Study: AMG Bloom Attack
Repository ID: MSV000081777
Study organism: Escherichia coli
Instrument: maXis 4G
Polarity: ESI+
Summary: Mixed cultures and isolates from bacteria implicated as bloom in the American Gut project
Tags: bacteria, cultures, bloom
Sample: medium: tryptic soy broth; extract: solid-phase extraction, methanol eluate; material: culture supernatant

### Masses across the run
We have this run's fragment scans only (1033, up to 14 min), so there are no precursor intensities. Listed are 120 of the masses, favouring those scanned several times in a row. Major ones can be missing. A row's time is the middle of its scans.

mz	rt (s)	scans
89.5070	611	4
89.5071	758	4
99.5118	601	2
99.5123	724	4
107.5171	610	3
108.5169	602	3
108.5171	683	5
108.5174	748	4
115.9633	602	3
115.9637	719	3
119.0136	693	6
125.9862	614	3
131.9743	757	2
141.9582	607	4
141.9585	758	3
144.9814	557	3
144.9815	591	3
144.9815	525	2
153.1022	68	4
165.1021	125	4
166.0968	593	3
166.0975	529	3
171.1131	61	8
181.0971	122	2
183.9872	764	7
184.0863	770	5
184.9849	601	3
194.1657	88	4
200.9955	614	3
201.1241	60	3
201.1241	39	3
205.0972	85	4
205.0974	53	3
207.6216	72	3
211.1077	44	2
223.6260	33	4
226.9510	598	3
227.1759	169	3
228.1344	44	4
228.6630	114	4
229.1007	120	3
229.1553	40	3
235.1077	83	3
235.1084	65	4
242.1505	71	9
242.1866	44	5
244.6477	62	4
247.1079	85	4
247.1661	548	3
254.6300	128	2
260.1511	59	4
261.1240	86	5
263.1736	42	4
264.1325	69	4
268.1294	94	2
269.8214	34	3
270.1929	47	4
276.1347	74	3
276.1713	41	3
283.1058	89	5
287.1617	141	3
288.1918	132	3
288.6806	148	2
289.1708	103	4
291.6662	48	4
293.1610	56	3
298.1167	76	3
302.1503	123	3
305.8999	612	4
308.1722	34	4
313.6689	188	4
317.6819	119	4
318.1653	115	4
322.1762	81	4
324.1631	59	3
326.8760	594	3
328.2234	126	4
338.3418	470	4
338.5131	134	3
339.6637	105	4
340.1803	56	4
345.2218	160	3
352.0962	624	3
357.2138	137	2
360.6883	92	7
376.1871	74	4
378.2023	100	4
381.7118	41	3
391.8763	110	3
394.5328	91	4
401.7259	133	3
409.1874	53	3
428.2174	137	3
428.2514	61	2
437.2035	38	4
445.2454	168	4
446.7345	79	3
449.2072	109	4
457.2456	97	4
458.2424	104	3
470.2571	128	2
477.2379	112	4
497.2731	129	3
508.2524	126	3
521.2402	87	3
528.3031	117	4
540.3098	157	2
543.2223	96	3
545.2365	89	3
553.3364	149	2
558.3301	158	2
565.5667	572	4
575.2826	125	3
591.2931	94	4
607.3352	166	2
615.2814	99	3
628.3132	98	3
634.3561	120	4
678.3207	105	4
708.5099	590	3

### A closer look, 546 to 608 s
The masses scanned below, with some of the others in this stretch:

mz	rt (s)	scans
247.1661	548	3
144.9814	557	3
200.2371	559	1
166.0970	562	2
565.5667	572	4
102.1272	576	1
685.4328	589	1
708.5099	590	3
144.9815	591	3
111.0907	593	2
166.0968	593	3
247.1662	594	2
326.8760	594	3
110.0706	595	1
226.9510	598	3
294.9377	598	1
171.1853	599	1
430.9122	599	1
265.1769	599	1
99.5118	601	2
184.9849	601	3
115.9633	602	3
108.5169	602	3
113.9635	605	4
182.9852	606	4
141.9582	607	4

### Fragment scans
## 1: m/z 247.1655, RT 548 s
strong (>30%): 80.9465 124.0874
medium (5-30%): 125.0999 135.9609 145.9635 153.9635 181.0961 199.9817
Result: Ion formula C12H19N6+; adduct and structure open. This scan alone may not settle the call.
Peak formulas, by exact mass:
- m/z 124.0874 C6H10N3+

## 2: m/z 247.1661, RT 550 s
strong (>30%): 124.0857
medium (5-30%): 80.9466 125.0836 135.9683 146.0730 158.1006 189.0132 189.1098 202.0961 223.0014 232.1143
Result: Ion formula C12H19N6+; adduct and structure open. This scan alone may not settle the call.
Peak formulas, by exact mass:
- m/z 124.0857 C6H10N3+

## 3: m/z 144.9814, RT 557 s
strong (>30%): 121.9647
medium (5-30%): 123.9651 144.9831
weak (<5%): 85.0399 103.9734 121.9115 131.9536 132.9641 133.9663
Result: Likely inorganic or metal-containing ion. This scan alone may not settle the call.

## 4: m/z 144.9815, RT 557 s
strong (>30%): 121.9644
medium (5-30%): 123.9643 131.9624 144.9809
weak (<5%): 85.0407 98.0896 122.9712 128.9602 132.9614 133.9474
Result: Likely inorganic or metal-containing ion.

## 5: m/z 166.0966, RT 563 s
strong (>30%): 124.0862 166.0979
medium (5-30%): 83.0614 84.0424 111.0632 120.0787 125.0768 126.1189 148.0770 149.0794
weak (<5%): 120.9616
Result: C8H12N3O+; most likely C8H11N3O as [M+H]+. No structure assigned. Likely class: Organonitrogen compounds. This scan alone may not settle the call.
Peak formulas, by exact mass:
- m/z 166.0979 C8H12N3O+ precursor
- m/z 124.0862 C6H10N3+
- m/z 83.0614 C4H7N2+
Chance of each structure for C8H11N3O [M+H]+:
- N-(2,5-dimethylpyrimidin-4-yl)acetamide, CC(=O)Nc1nc(C)ncc1C (in silico): 0.07
- N-(2,6-dimethylpyrimidin-4-yl)acetamide, CC(=O)Nc1cc(C)nc(C)n1 (in silico): 0.06
- N-(4,6-dimethylpyrimidin-2-yl)acetamide, CC(=O)Nc1nc(C)cc(C)n1: 0.05
- something else: 0.82

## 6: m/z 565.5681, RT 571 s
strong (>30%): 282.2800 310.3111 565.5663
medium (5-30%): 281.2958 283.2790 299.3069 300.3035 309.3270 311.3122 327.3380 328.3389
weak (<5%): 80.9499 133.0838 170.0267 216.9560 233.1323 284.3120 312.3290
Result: [M+H]+ of C36H72N2O2; probably N-[2-(hexadecanoylamino)ethyl]octadecanamide, CCCCCCCCCCCCCCCCCC(=O)NCCNC(=O)CCCCCCCCCCCCCCC or a near isomer.
Peak formulas, by exact mass:
- m/z 565.5663 C36H73N2O2+ precursor
- m/z 327.3380 C20H43N2O+
- m/z 310.3111 C20H40NO+
- m/z 309.3270 C20H41N2+
- m/z 299.3069 C18H39N2O+
- m/z 282.2800 C18H36NO+
- m/z 281.2958 C18H37N2+

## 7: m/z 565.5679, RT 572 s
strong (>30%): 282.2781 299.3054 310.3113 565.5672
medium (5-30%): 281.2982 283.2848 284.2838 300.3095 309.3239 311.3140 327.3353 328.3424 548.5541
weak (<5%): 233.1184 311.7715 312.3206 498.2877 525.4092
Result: [M+H]+ of C36H72N2O2; probably N-[2-(hexadecanoylamino)ethyl]octadecanamide, CCCCCCCCCCCCCCCCCC(=O)NCCNC(=O)CCCCCCCCCCCCCCC or a near isomer.
Peak formulas, by exact mass:
- m/z 565.5672 C36H73N2O2+ precursor
- m/z 327.3353 C20H43N2O+
- m/z 310.3113 C20H40NO+
- m/z 309.3239 C20H41N2+
- m/z 299.3054 C18H39N2O+
- m/z 282.2781 C18H36NO+

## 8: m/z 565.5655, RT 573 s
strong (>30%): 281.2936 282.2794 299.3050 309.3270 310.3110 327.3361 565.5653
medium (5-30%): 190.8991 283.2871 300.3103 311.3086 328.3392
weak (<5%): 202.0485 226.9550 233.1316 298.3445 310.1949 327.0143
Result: [M+H]+ of C36H72N2O2; probably N-[2-(hexadecanoylamino)ethyl]octadecanamide, CCCCCCCCCCCCCCCCCC(=O)NCCNC(=O)CCCCCCCCCCCCCCC or a near isomer.
Peak formulas, by exact mass:
- m/z 565.5653 C36H73N2O2+ precursor
- m/z 327.3361 C20H43N2O+
- m/z 310.3110 C20H40NO+
- m/z 309.3270 C20H41N2+
- m/z 299.3050 C18H39N2O+
- m/z 282.2794 C18H36NO+
- m/z 281.2936 C18H37N2+

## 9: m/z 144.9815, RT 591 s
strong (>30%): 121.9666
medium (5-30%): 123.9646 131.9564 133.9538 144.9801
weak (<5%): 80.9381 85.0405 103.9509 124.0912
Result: Likely inorganic or metal-containing ion. This scan alone may not settle the call.

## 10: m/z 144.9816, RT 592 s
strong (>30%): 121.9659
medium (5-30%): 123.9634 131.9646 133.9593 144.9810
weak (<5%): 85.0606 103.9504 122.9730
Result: Likely inorganic or metal-containing ion.

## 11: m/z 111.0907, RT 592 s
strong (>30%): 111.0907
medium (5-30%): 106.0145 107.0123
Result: Best ion formula, uncertain: C6H11N2+.

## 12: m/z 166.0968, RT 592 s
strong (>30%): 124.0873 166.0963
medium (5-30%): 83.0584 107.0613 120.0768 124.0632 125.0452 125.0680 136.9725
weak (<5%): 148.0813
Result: C8H12N3O+; most likely C8H11N3O as [M+H]+. No structure assigned. This scan alone may not settle the call.
Peak formulas, by exact mass:
- m/z 166.0963 C8H12N3O+ precursor
- m/z 124.0873 C6H10N3+
- m/z 107.0613 C6H7N2+

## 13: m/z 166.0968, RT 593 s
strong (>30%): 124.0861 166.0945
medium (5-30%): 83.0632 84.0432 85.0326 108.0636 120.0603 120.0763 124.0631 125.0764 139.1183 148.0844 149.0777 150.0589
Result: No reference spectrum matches. Ranked ion formulas (unconfirmed): C8H12N3O+ 0.52. Top candidate: [M+H]+ of C8H11N3O. Assuming C8H12N3O+: peaks explained: 124.0861 C6H10N3+, 84.0432 C4H6NO+. Losses from the precursor: C2H2O to 124.0861.

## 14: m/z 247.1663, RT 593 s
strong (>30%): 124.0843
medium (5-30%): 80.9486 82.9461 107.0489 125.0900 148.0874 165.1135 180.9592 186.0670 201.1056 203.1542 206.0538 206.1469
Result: Ion formula C12H19N6+; adduct and structure open. This scan alone may not settle the call. Some main peaks are unassigned, so the spectrum may be mixed.

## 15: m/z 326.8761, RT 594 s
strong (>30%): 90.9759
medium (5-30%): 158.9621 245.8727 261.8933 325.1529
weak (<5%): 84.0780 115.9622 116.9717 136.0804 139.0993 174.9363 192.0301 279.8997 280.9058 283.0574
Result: Probably not a sample metabolite as such: salt cluster ion, C2H6O6Cl2Na4K+.

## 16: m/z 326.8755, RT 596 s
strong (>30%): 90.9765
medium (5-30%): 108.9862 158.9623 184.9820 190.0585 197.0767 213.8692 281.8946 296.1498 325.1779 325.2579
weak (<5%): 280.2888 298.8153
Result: Probably not a sample metabolite as such: salt cluster ion, C2H6O6Cl2Na4K+. This scan alone may not settle the call.

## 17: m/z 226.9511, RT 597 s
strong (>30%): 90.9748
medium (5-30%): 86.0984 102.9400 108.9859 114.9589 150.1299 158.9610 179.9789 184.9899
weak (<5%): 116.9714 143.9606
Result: Likely salt cluster ion. This scan alone may not settle the call.

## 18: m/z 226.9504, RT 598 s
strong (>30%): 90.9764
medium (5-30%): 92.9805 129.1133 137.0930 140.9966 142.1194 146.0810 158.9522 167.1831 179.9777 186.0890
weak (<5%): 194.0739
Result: Likely salt cluster ion. This scan alone may not settle the call.

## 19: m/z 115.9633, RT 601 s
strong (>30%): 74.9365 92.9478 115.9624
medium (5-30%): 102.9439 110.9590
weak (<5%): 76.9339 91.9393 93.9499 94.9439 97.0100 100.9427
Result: Likely inorganic or metal-containing ion.

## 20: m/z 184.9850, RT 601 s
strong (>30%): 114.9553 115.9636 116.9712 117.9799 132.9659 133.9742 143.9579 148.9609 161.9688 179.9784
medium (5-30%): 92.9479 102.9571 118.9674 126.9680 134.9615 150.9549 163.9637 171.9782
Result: Likely inorganic or metal-containing ion.

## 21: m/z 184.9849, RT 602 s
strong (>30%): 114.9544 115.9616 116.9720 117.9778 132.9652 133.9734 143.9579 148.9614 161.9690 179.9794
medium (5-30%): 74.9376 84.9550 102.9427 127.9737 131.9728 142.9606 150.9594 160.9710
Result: Likely inorganic or metal-containing ion.

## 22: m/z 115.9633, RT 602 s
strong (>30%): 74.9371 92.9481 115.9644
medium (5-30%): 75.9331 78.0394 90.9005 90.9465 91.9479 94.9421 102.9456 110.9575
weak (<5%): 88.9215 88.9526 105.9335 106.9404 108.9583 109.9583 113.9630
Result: Likely inorganic or metal-containing ion.

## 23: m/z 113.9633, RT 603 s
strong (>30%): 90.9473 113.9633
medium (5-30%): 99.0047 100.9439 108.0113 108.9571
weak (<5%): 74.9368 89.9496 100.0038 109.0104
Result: Likely inorganic or metal-containing ion.

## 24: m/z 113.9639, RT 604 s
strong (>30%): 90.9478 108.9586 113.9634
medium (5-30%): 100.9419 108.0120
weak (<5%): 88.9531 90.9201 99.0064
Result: Likely inorganic or metal-containing ion.

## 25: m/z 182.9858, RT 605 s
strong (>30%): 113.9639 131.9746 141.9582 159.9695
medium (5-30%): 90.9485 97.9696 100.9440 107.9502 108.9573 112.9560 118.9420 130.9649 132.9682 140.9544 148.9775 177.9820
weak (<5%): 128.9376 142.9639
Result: Likely inorganic or metal-containing ion.

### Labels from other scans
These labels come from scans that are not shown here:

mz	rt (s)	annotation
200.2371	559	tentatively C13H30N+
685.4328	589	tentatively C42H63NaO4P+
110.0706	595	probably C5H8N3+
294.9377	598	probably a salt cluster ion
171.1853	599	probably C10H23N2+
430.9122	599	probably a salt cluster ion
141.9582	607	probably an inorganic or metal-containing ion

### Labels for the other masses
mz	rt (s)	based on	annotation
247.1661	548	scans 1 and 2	probably C12H19N6+
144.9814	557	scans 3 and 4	probably an inorganic or metal-containing ion
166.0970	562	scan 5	probably C8H11N3O [M+H]+
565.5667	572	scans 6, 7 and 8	likely N-[2-(hexadecanoylamino)ethyl]octadecanamide or an isomer, C36H72N2O2 [M+H]+, usually a lab contaminant
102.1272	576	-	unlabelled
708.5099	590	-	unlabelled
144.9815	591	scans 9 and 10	probably an inorganic or metal-containing ion
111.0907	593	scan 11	tentatively C6H11N2+
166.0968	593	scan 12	probably C8H11N3O [M+H]+
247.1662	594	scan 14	probably C12H19N6+ (the spectrum may be mixed)
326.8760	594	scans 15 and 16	probably a salt cluster ion
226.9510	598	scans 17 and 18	probably a salt cluster ion
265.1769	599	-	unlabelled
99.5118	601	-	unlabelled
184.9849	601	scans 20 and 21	probably an inorganic or metal-containing ion
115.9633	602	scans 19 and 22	probably an inorganic or metal-containing ion
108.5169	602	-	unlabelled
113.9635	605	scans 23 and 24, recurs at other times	probably an inorganic or metal-containing ion (perhaps background, or a peak's tail)
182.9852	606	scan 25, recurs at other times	probably an inorganic or metal-containing ion (perhaps background, or a peak's tail)